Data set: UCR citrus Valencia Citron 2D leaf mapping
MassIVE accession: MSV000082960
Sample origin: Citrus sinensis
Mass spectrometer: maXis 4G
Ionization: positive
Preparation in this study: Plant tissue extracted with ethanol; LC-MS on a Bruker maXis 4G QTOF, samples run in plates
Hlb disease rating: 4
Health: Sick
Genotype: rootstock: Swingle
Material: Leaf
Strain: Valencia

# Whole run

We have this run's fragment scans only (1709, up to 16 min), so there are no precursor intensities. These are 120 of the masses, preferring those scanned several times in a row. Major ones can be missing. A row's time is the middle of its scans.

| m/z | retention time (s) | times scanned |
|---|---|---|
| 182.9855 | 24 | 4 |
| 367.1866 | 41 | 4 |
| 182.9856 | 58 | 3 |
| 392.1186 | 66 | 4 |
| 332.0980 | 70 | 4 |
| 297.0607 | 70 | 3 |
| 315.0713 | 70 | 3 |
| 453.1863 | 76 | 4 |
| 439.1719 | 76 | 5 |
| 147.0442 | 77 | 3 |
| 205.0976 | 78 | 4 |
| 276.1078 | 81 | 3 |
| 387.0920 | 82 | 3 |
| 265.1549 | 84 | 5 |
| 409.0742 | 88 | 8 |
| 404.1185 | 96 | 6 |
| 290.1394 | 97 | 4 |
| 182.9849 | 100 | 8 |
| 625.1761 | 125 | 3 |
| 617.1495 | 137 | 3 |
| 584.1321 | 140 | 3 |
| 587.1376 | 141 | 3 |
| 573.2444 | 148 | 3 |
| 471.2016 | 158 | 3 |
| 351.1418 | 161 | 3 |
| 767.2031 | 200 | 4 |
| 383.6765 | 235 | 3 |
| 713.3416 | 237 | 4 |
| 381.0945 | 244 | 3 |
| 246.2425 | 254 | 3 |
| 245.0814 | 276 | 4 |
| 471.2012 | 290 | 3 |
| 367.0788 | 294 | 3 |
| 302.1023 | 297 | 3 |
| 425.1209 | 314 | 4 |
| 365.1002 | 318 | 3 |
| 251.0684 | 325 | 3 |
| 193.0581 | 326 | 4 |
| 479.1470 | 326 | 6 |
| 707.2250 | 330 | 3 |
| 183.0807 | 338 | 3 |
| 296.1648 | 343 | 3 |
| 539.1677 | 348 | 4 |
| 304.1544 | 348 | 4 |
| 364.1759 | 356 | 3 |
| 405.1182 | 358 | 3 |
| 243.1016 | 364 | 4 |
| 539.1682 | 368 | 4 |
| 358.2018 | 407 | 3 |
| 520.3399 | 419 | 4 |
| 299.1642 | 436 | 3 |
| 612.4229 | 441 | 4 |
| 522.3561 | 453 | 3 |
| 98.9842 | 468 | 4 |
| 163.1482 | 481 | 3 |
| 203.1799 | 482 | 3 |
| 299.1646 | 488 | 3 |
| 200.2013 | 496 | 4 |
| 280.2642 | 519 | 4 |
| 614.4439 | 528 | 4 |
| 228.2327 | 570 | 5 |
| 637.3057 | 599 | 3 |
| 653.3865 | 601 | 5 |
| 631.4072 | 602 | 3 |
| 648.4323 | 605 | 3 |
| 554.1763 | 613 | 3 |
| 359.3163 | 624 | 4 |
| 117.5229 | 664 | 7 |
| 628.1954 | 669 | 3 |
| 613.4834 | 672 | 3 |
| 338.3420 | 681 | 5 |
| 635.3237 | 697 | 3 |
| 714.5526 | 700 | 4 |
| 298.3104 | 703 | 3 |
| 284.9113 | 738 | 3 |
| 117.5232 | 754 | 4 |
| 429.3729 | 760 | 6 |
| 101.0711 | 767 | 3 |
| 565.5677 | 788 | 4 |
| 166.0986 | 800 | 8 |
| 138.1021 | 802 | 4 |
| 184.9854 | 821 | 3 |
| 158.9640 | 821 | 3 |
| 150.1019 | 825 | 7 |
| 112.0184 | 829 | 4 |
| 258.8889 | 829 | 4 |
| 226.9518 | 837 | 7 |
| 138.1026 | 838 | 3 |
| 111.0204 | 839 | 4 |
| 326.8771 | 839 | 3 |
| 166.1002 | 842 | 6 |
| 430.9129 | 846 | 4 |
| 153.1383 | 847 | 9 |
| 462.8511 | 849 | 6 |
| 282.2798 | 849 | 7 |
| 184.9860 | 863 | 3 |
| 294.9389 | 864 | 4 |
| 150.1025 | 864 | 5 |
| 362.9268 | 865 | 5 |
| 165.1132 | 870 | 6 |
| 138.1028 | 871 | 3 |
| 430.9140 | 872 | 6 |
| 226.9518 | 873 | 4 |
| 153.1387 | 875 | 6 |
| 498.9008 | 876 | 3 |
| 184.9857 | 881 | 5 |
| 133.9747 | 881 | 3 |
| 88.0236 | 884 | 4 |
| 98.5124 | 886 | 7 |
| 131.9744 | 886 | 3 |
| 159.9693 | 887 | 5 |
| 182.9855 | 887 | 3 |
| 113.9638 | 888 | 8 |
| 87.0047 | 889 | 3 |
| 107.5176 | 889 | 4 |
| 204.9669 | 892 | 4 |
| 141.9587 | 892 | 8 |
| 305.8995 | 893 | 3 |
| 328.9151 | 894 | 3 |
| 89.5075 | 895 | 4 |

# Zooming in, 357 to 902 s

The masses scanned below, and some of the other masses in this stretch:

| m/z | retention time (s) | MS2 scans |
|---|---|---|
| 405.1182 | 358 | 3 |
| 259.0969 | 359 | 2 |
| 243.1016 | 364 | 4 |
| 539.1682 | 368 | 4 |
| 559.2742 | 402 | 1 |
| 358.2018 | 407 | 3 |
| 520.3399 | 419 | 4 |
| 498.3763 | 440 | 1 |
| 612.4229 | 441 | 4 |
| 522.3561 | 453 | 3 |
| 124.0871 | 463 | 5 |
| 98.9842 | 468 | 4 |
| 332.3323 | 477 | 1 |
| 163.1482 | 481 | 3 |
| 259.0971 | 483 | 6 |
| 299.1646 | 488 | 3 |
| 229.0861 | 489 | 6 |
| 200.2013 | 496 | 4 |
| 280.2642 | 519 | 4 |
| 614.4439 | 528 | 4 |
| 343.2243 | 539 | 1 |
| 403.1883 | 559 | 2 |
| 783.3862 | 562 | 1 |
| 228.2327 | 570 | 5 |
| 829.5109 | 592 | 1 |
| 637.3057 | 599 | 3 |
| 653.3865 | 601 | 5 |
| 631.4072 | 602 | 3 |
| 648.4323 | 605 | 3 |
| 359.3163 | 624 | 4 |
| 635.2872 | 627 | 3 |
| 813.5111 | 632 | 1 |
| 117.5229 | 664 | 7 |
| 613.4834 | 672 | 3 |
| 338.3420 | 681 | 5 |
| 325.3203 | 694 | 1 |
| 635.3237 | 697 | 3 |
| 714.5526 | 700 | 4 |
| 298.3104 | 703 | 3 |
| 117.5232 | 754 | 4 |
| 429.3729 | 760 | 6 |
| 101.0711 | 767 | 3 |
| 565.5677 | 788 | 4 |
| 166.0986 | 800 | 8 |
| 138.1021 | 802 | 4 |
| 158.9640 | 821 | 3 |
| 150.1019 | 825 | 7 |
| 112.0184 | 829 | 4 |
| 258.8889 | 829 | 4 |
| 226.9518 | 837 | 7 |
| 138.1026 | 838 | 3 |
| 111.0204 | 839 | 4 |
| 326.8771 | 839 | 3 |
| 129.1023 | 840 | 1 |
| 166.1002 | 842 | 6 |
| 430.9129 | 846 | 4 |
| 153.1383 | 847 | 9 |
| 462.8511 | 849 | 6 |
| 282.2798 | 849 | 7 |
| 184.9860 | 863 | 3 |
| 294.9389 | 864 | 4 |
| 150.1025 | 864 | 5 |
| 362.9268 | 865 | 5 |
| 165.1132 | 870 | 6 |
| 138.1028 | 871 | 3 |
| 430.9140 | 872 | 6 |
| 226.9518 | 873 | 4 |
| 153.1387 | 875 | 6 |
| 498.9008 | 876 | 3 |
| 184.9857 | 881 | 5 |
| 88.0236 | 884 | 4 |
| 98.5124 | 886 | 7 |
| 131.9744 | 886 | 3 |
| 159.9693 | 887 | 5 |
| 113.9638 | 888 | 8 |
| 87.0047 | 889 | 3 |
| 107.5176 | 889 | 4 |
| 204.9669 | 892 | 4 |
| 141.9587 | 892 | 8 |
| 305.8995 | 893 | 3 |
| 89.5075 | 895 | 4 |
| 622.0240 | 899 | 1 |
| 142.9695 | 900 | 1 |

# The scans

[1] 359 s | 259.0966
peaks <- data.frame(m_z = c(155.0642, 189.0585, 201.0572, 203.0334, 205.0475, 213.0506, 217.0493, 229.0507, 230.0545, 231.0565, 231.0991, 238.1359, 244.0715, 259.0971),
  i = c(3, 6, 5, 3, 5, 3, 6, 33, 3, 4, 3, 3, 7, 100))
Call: The ion is C15H15O4+. Likely class: Coumarins and derivatives.
Fragment ions:
203.0334: C11H7O4+
217.0493: C12H9O4+
229.0507: C13H9O4+
259.0971: precursor
Candidates for C15H14O4 [M+H]+, with the chance of each:
5-Methoxyseselin, COc1cc2c(c3oc(=O)ccc13)C=CC(C)(C)O2: 0.10
Alloxanthoxyletin, COc1cc2oc(=O)ccc2c2c1C=CC(C)(C)O2: 0.09
4-methoxy-8,8-dimethylpyrano[2,3-f]chromen-2-one, COc1cc(=O)oc2c3c(ccc12)OC(C)(C)C=C3: 0.08
Xanthoxyletin, COc1c2c(cc3oc(=O)ccc13)OC(C)(C)C=C2: 0.04
other: 0.69

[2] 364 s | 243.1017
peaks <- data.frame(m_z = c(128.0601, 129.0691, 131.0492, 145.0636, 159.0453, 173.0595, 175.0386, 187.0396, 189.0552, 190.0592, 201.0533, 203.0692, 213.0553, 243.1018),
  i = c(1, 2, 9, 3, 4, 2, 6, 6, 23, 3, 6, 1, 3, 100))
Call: The ion is C15H15O3+. Likely class: Coumarins and derivatives.
Fragment ions:
129.0691: C10H9+
131.0492: C9H7O+
173.0595: C11H9O2+
175.0386: C10H7O3+
187.0396: C11H7O3+
189.0552: C11H9O3+
203.0692: C12H11O3+
213.0553: C13H9O3+
243.1018: precursor

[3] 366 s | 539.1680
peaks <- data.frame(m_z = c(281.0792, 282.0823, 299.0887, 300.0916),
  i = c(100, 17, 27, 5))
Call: The ion is C30H28NaO8+.
Fragment ions:
299.0887: C15H16NaO5+

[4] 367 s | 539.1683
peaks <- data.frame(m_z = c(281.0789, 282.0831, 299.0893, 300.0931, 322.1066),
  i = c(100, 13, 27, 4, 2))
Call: The ion is C30H28NaO8+.
Fragment ions:
281.0789: C15H14NaO4+
299.0893: C15H16NaO5+

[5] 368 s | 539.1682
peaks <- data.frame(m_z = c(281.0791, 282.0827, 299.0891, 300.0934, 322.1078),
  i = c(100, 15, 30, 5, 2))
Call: The ion is C30H28NaO8+.
Fragment ions:
281.0791: C15H14NaO4+
299.0891: C15H16NaO5+

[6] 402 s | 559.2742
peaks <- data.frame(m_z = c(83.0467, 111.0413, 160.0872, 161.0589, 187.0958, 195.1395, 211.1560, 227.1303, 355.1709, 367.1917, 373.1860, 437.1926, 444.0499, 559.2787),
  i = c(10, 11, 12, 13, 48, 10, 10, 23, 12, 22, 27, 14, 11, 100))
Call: Unassigned.

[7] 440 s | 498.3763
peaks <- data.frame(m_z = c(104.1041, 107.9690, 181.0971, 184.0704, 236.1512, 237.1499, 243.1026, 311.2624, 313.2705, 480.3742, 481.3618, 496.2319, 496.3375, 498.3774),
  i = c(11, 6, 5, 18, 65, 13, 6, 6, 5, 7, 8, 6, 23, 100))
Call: Tentative composition C28H52NO6+. A better scan would help confirm this.

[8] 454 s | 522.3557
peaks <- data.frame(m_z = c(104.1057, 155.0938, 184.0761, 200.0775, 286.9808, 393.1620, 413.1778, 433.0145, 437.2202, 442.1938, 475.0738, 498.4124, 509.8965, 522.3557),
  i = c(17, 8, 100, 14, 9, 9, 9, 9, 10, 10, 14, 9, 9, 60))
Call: The ion is C26H53NO7P+.
Fragment ions:
184.0761: C12H10NO+
522.3557: precursor

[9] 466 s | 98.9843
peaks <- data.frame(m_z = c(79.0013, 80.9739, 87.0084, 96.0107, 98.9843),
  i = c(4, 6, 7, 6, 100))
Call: Tentative composition H4O4P+. May be an in-source fragment.

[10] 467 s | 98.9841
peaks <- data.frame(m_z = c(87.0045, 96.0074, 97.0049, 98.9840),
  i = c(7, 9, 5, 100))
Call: Tentative composition H4O4P+. May be an in-source fragment.

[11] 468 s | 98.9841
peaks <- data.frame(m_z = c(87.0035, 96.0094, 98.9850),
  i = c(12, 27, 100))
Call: Tentative composition H4O4P+. May be an in-source fragment.

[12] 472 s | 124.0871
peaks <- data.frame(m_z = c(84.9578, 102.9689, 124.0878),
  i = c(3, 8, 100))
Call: Tentative composition C6H10N3+.

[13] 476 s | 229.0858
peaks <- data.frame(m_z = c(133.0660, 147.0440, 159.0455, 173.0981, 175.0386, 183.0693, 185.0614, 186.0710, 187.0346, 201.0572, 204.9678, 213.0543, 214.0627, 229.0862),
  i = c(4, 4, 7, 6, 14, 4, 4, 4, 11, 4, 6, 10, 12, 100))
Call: Likely formula C14H12O3 ([M+H]+, ion C14H13O3+).

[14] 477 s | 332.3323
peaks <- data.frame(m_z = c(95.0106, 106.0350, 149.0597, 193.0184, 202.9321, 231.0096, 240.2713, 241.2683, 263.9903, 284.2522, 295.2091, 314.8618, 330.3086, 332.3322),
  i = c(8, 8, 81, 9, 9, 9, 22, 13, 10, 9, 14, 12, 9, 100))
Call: The ion is C23H42N+. A better scan would help confirm this. Much of the strong signal is not assigned to this ion.

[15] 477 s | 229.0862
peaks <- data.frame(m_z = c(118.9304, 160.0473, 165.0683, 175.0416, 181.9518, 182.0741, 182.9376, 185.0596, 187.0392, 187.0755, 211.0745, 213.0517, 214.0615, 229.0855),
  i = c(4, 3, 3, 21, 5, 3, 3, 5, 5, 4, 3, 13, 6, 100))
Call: The ion is C14H13O3+.

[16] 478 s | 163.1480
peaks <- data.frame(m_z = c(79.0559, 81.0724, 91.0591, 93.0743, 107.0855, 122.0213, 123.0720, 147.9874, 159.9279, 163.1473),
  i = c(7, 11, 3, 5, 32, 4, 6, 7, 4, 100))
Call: The ion is C12H19+. A better scan would help confirm this.

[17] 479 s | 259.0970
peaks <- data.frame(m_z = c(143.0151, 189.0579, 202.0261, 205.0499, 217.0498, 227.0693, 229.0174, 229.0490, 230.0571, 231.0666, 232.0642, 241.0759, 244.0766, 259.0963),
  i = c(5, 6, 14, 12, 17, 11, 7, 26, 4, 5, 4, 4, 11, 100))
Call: Likely formula C15H14O4 ([M+H]+, ion C15H15O4+).
Fragment ions:
202.0261: C11H6O4+•
205.0499: C11H9O4+
217.0498: C12H9O4+
227.0693: C14H11O3+
229.0490: C13H9O4+
230.0571: C13H10O4+•
259.0963: precursor

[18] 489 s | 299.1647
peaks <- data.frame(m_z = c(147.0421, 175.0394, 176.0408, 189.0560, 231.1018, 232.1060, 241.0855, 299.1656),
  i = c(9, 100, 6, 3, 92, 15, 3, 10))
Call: Likely formula C19H22O3 ([M+H]+, ion C19H23O3+). Likely class: Coumarins and derivatives.
Fragment ions:
175.0394: C10H7O3+
231.1018: C14H15O3+
299.1656: precursor
Candidates for C19H22O3 [M+H]+, with the chance of each:
8-(3',3'-dimethylallyl)-7-(3',3'-dimethylallyloxy)coumarin, CC(C)=CCOc1ccc2ccc(=O)oc2c1CC=C(C)C: 0.31
7-(3-methylbut-2-enoxy)-6-(3-methylbut-2-enyl)chromen-2-one, CC(C)=CCOc1cc2oc(=O)ccc2cc1CC=C(C)C: 0.04
other: 0.65

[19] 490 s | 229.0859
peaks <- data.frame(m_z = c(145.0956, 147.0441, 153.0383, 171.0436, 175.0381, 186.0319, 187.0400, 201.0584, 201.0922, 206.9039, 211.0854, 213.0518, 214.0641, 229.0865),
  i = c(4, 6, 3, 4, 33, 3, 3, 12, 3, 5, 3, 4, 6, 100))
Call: The ion is C14H13O3+. Likely class: Coumarins and derivatives.
Fragment ions:
147.0441: C9H7O2+
171.0436: C11H7O2+
175.0381: C10H7O3+
187.0400: C11H7O3+
229.0865: precursor

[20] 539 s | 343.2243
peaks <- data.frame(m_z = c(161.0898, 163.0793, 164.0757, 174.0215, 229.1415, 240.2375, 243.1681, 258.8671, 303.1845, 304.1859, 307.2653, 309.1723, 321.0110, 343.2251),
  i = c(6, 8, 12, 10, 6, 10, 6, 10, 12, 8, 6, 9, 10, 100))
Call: Tentative composition C20H32NaO3+. Another ion of the same compound would help confirm this.

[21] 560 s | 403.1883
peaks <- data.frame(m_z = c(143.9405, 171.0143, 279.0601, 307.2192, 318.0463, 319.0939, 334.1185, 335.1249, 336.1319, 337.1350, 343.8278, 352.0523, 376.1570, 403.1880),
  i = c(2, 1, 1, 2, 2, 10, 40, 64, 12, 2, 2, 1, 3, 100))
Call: Likely formula C24H28O4 ([M+Na]+, ion C24H28NaO4+).
Fragment ions:
319.0939: C18H16NaO4+
334.1185: C19H19NaO4+•
335.1249: C19H20NaO4+
336.1319: C19H21NaO4+•
403.1880: precursor
Candidates for C24H28O4 [M+Na]+, with the chance of each:
Ponfolin, C=CC(C)(C)Oc1c2c(c(C(C)(C)C=C)c3oc(=O)ccc13)OC(C)(C)C=C2: 0.26
Clausarin, C=CC(C)(C)c1cc2c(O)c3c(c(C(C)(C)C=C)c2oc1=O)OC(C)(C)C=C3: 0.04
other: 0.70

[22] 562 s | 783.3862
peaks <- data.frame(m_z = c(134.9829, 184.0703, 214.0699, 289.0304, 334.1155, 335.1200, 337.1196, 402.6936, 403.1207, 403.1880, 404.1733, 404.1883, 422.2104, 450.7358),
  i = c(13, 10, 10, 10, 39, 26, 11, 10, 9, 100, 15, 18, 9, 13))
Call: Appears at about the same time as scan 21, and the two masses fit one molecule, C24H28O4, as [M+Na]+ there and [2M+Na]+ here. That would make the ion C48H56NaO8+.
Fragment ions:
289.0304: C12H10NaO7+
334.1155: C19H19NaO4+•
337.1196: C22H18NaO2+
404.1733: C27H25NaO2+•

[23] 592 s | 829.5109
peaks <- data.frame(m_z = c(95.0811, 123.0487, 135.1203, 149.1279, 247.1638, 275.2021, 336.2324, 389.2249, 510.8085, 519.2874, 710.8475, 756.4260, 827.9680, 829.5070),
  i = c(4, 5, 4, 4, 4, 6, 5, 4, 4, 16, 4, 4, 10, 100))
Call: Fragments with one fitting formula: 149.1279 C6H17N2O2+.

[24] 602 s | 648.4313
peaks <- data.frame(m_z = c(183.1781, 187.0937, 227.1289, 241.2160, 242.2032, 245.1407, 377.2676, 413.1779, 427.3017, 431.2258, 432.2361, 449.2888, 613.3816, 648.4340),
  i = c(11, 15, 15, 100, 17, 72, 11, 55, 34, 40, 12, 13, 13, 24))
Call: The ion is C33H62NO11+. Another ion of the same compound would help confirm this.
Fragment ions:
227.1289: C12H19O4+
241.2160: C15H29O2+
242.2032: C18H26+•
245.1407: C15H19NO2+•
431.2258: C21H35O9+
432.2361: C21H36O9+•
648.4340: precursor

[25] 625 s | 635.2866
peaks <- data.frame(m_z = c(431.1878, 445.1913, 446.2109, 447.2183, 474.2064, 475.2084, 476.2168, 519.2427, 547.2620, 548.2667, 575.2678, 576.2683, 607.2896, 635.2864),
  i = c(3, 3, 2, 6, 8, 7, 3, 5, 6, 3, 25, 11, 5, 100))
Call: Likely formula C37H38N4O6 ([M+H]+, ion C37H39N4O6+). Likely class: Tetrapyrroles and derivatives.
Fragment ions:
431.1878: C28H23N4O+
445.1913: C30H25N2O2+
446.2109: C31H28NO2+
474.2064: C32H28NO3+
475.2084: C27H29N3O5+•
476.2168: C27H30N3O5+
519.2427: C34H33NO4+•
547.2620: C35H35N2O4+
575.2678: C35H35N4O4+
607.2896: C36H39N4O5+
635.2864: precursor

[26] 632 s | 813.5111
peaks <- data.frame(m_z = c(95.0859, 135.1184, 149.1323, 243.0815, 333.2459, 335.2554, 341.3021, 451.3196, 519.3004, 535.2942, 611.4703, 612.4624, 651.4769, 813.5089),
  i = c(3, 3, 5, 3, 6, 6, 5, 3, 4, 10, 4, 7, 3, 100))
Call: Fragments with one fitting formula: 149.1323 C11H17+, 95.0859 C7H11+.

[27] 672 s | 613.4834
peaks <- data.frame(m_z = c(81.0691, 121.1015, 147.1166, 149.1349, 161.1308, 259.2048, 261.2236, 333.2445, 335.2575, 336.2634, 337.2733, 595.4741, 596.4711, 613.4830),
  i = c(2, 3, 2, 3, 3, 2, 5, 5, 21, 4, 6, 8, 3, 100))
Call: Likely formula C39H64O5 ([M+H]+, ion C39H65O5+). Likely class: Glycerolipids.
Fragment ions:
81.0691: C6H9+
121.1015: C9H13+
147.1166: C11H15+
259.2048: C18H27O+
335.2575: C21H35O3+
337.2733: C21H37O3+
595.4741: C39H63O4+
613.4830: precursor

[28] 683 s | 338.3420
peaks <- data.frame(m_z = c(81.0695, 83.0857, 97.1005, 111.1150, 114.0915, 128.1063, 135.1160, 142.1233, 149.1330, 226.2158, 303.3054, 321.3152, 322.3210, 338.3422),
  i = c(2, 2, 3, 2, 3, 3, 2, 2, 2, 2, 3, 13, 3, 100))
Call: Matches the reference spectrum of FA 22:1 amide: C22H43NO, ion [M+H]+. The chain is known only by its carbons and double bonds.
Fragment ions:
81.0695: C6H9+
83.0857: C6H11+
97.1005: C7H13+
114.0915: C6H12NO+
128.1063: C7H14NO+
135.1160: C10H15+
142.1233: C8H16NO+
149.1330: C11H17+
226.2158: C14H28NO+
303.3054: C22H39+
321.3152: C22H41O+
338.3422: precursor

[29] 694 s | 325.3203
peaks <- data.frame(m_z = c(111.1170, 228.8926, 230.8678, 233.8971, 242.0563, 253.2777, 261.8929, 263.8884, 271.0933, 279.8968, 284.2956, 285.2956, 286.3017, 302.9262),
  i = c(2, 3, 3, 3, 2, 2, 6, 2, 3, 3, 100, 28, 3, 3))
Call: Formula candidates: C20H41N2O+, score 0.10.

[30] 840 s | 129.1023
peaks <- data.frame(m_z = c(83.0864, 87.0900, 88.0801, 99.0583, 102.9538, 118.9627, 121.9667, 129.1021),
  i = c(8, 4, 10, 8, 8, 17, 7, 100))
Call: Tentative composition C6H13N2O+.

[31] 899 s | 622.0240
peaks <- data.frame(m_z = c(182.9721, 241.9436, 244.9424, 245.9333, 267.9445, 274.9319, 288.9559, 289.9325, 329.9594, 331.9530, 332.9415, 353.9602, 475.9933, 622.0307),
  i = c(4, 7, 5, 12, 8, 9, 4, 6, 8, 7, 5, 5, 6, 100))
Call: Likely inorganic or metal-containing ion.

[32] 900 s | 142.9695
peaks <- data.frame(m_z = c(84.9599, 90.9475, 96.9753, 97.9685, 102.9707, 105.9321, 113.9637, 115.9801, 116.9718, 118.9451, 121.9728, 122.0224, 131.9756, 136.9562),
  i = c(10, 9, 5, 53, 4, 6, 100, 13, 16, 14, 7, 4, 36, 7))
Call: Likely inorganic or metal-containing ion.

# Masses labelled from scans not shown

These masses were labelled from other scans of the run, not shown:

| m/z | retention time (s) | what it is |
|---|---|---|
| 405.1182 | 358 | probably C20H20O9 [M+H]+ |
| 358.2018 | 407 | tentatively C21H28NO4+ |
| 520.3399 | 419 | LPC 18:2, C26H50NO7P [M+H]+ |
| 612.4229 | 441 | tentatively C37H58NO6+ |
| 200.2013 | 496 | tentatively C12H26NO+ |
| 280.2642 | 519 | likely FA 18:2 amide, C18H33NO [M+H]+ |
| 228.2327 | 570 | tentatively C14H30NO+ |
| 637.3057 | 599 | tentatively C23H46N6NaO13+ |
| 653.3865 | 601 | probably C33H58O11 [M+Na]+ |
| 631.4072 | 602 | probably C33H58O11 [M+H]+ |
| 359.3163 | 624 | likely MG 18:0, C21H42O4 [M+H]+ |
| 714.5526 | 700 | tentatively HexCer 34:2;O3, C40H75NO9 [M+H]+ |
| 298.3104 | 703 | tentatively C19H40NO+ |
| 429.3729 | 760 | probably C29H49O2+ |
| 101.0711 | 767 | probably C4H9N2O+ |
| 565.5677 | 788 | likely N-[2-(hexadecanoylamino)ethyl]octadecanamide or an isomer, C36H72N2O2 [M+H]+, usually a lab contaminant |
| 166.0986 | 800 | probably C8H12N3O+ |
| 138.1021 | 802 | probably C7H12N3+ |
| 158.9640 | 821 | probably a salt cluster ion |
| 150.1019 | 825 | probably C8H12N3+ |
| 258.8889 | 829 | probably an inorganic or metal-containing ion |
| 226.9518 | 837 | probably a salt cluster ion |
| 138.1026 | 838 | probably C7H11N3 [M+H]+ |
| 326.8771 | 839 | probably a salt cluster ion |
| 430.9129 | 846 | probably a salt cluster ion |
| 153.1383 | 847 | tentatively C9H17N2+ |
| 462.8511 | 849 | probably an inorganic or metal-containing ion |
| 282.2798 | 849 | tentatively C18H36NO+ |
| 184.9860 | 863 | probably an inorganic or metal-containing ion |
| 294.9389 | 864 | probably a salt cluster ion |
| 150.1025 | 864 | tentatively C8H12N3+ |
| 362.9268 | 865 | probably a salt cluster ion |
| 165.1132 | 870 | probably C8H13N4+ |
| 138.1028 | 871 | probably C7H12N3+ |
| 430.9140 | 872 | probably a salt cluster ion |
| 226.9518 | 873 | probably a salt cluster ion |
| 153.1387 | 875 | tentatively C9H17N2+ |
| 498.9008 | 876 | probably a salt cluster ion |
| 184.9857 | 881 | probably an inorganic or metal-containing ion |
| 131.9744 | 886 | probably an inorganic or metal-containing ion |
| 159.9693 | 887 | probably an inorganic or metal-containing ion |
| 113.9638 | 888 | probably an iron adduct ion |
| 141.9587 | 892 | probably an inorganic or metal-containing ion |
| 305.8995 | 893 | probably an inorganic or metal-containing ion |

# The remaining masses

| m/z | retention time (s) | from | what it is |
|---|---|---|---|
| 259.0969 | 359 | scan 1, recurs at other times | C15H15O4+ (perhaps background, or a peak's tail) |
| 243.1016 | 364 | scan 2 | C15H15O3+ |
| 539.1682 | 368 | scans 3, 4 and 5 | C30H28NaO8+ |
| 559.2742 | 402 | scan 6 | unassigned |
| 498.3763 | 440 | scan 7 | tentatively C28H52NO6+ |
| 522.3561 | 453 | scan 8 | C26H53NO7P+ |
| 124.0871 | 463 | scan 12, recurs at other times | tentatively C6H10N3+ (perhaps background, or a peak's tail) |
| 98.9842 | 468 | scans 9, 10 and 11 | tentatively H4O4P+ |
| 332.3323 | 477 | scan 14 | probably C23H42N+ (the spectrum may be mixed) |
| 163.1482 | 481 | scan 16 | probably C12H19+ |
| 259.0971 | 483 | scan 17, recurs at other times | probably C15H14O4 [M+H]+ (perhaps background, or a peak's tail) |
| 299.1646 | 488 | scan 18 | probably C19H22O3 [M+H]+ |
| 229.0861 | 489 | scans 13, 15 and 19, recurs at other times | probably C14H12O3 [M+H]+ (perhaps background, or a peak's tail) |
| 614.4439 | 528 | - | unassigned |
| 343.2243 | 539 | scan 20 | tentatively C20H32NaO3+ |
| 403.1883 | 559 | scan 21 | probably C24H28O4 [M+Na]+ |
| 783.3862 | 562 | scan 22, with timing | probably [2M+Na]+ of the molecule that gives 403.1883 (C24H28O4) |
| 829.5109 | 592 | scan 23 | unassigned |
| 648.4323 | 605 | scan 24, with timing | probably [M+NH4]+ of the molecule that gives 631.4072 (C33H58O11) |
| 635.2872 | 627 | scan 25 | probably C37H38N4O6 [M+H]+ |
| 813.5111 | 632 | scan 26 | unassigned |
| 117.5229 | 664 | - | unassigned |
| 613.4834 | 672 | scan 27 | probably C39H64O5 [M+H]+ |
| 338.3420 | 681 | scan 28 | putatively FA 22:1 amide, C22H43NO [M+H]+, usually a lab contaminant |
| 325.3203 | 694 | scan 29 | unassigned |
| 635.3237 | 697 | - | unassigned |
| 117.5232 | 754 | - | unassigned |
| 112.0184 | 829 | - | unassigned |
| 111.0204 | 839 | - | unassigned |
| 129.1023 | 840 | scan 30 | tentatively C6H13N2O+ |
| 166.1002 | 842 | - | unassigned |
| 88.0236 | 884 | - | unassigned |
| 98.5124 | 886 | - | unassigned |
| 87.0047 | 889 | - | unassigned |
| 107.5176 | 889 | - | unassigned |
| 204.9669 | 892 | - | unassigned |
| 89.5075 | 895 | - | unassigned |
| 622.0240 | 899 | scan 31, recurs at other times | probably an inorganic or metal-containing ion (perhaps background, or a peak's tail) |
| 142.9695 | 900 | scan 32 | probably an inorganic or metal-containing ion |

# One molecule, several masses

- At 559 s, 2 masses probably come from one molecule, C24H28O4: 403.1883 [M+Na]+ and 783.3862 [2M+Na]+.
- At 602 s, 2 masses probably come from one molecule, C33H58O11: 631.4072 [M+H]+ and 648.4323 [M+NH4]+.